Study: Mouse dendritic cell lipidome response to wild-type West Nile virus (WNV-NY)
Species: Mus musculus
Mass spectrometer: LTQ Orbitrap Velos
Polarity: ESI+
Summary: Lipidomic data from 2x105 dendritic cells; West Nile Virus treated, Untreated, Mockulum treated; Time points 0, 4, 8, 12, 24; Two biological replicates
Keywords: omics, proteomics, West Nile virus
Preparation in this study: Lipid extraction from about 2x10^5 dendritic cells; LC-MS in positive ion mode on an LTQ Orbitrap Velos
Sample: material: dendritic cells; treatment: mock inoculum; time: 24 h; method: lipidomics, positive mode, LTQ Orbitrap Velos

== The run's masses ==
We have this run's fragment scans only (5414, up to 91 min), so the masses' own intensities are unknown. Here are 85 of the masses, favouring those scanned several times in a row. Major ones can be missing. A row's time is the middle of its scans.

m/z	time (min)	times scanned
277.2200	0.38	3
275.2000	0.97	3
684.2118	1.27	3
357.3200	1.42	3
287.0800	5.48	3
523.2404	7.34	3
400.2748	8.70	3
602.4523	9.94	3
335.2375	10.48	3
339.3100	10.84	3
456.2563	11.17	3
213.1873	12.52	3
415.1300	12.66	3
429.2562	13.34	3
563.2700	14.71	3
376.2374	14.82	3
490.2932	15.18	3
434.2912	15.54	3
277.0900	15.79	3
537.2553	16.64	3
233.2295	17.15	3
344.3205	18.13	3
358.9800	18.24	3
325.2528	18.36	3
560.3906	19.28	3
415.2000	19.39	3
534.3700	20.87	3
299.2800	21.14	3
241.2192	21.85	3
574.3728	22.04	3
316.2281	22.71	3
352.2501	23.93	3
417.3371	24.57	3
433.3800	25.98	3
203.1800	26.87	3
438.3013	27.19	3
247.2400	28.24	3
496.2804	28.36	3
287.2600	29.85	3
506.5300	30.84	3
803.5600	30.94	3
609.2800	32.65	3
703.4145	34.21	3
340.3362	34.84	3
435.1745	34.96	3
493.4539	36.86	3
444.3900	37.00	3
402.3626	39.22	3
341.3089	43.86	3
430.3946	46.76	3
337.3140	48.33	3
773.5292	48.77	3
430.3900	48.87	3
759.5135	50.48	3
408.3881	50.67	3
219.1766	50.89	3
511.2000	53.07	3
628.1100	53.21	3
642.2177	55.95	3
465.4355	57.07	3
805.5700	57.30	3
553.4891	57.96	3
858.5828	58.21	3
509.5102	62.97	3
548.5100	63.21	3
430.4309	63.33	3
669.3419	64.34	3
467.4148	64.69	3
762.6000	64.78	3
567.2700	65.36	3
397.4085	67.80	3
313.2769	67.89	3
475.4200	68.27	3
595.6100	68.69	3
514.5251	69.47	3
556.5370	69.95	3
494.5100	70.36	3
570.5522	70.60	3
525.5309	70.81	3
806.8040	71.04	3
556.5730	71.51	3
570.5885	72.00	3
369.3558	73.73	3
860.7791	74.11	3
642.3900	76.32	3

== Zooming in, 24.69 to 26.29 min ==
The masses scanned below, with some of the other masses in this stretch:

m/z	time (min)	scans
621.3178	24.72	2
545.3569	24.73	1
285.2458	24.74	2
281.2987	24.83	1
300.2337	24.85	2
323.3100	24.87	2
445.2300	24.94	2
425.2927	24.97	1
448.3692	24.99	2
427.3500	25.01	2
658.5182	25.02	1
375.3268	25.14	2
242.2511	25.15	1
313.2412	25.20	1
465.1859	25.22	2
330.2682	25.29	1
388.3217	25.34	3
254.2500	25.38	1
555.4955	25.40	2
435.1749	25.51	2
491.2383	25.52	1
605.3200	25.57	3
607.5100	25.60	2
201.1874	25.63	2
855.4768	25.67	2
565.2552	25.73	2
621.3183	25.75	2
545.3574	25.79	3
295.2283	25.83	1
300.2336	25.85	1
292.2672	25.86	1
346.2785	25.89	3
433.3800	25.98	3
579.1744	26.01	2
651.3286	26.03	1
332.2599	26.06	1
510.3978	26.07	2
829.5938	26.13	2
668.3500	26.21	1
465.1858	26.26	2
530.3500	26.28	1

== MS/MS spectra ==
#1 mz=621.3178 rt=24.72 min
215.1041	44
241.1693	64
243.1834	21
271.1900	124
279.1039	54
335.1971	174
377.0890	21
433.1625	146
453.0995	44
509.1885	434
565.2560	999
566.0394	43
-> C33H51O7P2+; most likely C33H50O7P2 as [M+H]+. No structure assigned. Likely class: Benzene and substituted derivatives. A better scan would help confirm this.
Peak formulas, by exact mass: 565.2560 C29H43O7P2+
Structure candidates for C33H50O7P2 [M+H]+, most likely first: CC(C)(C)c1ccc(OP2OCC3(CO2)COP(=O)(Oc2ccc(C(C)(C)C)cc2C(C)(C)C)OC3)c(C(C)(C)C)c1 (29%) | CC(C)(C)c1ccc(OP2(=O)OCC3(CO2)COP(=O)(c2ccc(C(C)(C)C)cc2C(C)(C)C)OC3)c(C(C)(C)C)c1 (in silico) (3%) | not listed (68%)

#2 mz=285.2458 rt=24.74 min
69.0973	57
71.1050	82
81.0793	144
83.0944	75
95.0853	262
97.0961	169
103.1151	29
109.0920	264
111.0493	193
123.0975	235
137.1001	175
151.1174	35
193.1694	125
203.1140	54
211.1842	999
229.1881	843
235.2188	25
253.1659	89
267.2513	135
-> The ion is C17H33O3+. A better scan would help confirm this. Some main peaks are unassigned, so the spectrum may be mixed.

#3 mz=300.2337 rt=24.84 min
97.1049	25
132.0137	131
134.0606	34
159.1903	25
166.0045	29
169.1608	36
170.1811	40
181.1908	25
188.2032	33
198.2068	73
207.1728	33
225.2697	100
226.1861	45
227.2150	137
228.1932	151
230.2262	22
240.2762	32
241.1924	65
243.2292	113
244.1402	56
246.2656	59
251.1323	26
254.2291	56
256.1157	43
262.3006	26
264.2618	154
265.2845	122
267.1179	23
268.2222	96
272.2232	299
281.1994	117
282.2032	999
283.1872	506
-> Ion formula probably C18H31NNaO+. This ion alone may not settle the call. Some main peaks are unassigned, so the spectrum may be mixed.

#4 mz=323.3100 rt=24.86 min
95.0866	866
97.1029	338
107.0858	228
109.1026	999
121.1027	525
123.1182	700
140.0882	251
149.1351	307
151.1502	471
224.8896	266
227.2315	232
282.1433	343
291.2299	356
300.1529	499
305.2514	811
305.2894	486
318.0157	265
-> By mass alone: 149.1351 C11H17+, 123.1182 C9H15+, 121.1027 C9H13+, 109.1026 C8H13+, 97.1029 C7H13+, 95.0866 C7H11+. No formula scored well. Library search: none.

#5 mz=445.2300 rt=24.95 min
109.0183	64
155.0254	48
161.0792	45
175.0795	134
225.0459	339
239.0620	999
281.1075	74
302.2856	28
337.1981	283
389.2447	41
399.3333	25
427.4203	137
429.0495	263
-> Ion formula probably C23H33N4O3S+.
Peak formulas, by exact mass: 337.1981 C18H29N2O2S+ | 281.1075 C15H13N4O2+ | 239.0620 C9H11N4O2S+ | 225.0459 C8H9N4O2S+

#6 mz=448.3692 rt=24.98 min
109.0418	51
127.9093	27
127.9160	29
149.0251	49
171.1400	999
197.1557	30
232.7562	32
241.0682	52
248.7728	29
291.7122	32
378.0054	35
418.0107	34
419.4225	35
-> Ion formula probably C24H50NO6+. A better scan would help confirm this.
Peak formulas, by exact mass: 171.1400 C10H19O2+

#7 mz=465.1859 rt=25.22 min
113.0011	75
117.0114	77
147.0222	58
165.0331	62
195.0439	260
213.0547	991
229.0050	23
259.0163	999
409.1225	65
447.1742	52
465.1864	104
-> Ranked ion formulas (unconfirmed): C20H35O8P2+, score 0.15. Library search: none.

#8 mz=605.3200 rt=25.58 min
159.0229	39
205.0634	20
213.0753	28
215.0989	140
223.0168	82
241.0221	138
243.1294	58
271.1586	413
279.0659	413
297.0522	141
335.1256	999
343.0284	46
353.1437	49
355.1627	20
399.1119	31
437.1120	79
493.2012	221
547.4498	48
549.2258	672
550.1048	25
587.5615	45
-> The ion is C33H51O6P2+. A better scan would help confirm this.

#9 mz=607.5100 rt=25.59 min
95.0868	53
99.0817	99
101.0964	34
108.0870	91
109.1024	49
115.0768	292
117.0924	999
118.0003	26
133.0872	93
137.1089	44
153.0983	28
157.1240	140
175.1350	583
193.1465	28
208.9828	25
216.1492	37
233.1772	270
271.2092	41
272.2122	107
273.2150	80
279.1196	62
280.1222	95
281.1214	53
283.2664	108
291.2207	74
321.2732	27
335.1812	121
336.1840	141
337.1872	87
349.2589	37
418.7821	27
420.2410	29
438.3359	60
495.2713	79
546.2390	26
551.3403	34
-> Ranked ion formulas (unconfirmed): C36H67N2O5+, score 0.60. If C36H67N2O5+: fragments: 291.2207 C15H31O5+, 283.2664 C18H35O2+, 280.1222 C14H18NO5+, 271.2092 C19H27O+, 233.1772 C12H25O4+, 175.1350 C9H19O3+, 157.1240 C9H17O2+, 137.1089 C8H13N2+, 117.0924 C6H13O2+, 115.0768 C6H11O2+, 109.1024 C8H13+, 99.0817 C6H11O+, 95.0868 C7H11+. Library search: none.

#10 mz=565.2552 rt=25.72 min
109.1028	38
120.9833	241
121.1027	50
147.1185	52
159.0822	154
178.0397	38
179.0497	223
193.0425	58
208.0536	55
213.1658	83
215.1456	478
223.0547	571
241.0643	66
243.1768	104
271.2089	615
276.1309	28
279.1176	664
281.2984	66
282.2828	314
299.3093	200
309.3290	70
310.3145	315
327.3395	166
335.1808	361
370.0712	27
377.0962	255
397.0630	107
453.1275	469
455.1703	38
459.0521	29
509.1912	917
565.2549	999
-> Ion formula probably C29H43O7P2+.
Peak formulas, by exact mass: 565.2549 C29H43O7P2+ precursor | 509.1912 C25H35O7P2+ | 453.1275 C21H27O7P2+ | 397.0630 C17H19O7P2+ | 377.0962 C15H23O7P2+ | 335.1808 C19H28O3P+ | 279.1176 C15H20O3P+ | 271.2089 C19H27O+ | 243.1768 C17H23O+ | 241.0643 C11H14O4P+ | 223.0547 C11H12O3P+ | 215.1456 C15H19O+ | 213.1658 C16H21+ | 179.0497 C6H12O4P+ | 159.0822 C11H11O+ | 147.1185 C11H15+ | 121.1027 C9H13+ | 109.1028 C8H13+

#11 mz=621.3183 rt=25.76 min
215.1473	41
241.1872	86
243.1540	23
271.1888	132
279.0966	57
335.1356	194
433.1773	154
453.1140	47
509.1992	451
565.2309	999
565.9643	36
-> The ion is C33H51O7P2+. A better scan would help confirm this. Some main peaks are unassigned, so the spectrum may be mixed.

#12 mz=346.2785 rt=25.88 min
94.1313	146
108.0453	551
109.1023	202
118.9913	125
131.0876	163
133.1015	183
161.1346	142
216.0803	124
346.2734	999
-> By mass alone: 131.0876 C10H11+, 109.1023 C8H13+. No formula scored well. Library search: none.

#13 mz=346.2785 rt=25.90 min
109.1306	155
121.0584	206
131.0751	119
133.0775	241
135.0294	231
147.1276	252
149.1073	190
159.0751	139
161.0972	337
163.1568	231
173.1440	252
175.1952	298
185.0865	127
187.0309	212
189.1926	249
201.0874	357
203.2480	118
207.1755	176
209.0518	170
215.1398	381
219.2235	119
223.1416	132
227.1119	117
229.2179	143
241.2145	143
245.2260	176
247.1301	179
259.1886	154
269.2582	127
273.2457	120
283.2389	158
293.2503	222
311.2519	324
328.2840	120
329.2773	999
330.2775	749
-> By mass alone: 163.1568 C6H19N4O+, 133.0775 C8H9N2+. No formula scored well. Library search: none.

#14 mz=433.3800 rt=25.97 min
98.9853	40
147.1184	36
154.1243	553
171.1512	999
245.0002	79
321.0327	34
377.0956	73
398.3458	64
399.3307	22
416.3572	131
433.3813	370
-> Ranked ion formulas (unconfirmed): C25H50N2NaO2+, score 0.17. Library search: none.

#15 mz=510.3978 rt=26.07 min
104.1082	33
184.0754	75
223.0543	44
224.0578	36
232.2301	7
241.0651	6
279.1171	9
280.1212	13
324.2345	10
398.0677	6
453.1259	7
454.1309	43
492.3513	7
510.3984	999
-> C26H57NO6P+; most likely C26H56NO6P as [M+H]+. No structure assigned.

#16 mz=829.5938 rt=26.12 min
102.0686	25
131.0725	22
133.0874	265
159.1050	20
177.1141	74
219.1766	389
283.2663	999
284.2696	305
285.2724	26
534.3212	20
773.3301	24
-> Tentatively CCCCCCCCCCCCCCCC(=O)OCCOCCOCCOCCOCCOCCOCCOCCOCCOCCOCCOCCOCCO or a related isomer (C42H84O15, [M+H]+).
Peak formulas, by exact mass: 283.2663 C18H35O2+ | 219.1766 C15H23O+ | 177.1141 C8H17O4+ | 133.0874 C6H13O3+

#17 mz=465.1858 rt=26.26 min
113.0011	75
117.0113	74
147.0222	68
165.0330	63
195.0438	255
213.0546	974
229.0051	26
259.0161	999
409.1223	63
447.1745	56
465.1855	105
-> Ranked ion formulas (unconfirmed): C20H35O8P2+, score 0.18. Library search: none.

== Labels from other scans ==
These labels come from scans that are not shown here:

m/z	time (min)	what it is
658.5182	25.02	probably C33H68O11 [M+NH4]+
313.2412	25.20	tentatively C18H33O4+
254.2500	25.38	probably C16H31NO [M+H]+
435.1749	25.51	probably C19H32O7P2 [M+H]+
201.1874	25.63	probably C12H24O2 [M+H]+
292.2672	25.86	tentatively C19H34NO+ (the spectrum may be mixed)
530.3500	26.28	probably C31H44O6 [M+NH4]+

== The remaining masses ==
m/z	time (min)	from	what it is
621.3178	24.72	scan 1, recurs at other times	probably C33H50O7P2 [M+H]+ (perhaps background, or a peak's tail)
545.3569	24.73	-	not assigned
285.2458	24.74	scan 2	probably C17H33O3+ (the spectrum may be mixed)
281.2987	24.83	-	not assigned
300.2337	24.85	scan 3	tentatively C18H31NNaO+ (the spectrum may be mixed)
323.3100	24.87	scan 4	not assigned
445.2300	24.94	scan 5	tentatively C23H33N4O3S+
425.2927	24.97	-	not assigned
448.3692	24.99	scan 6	tentatively C24H50NO6+
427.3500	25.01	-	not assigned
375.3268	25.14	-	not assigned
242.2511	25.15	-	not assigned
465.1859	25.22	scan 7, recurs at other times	not assigned (perhaps background, or a peak's tail)
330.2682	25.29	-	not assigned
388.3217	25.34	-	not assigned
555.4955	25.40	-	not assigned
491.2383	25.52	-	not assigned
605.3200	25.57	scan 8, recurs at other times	probably C33H51O6P2+ (perhaps background, or a peak's tail)
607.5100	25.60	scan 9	not assigned
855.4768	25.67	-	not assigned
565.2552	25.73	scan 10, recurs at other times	tentatively C29H43O7P2+ (perhaps background, or a peak's tail)
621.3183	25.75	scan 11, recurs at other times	probably C33H51O7P2+ (the spectrum may be mixed) (perhaps background, or a peak's tail)
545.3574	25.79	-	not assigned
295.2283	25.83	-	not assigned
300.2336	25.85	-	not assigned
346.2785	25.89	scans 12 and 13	not assigned
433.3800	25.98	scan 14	not assigned
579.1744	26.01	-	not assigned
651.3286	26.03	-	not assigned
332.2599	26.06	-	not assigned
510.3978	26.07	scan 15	probably C26H56NO6P [M+H]+
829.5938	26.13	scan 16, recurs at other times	tentatively CCCCCCCCCCCCCCCC(=O)OCCOCCOCCOCCOCCOCCOCCOCCOCCOCCOCCOCCOCCO or an isomer, C42H84O15 [M+H]+, usually a lab contaminant (perhaps background, or a peak's tail)
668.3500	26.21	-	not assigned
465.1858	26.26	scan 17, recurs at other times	not assigned (perhaps background, or a peak's tail)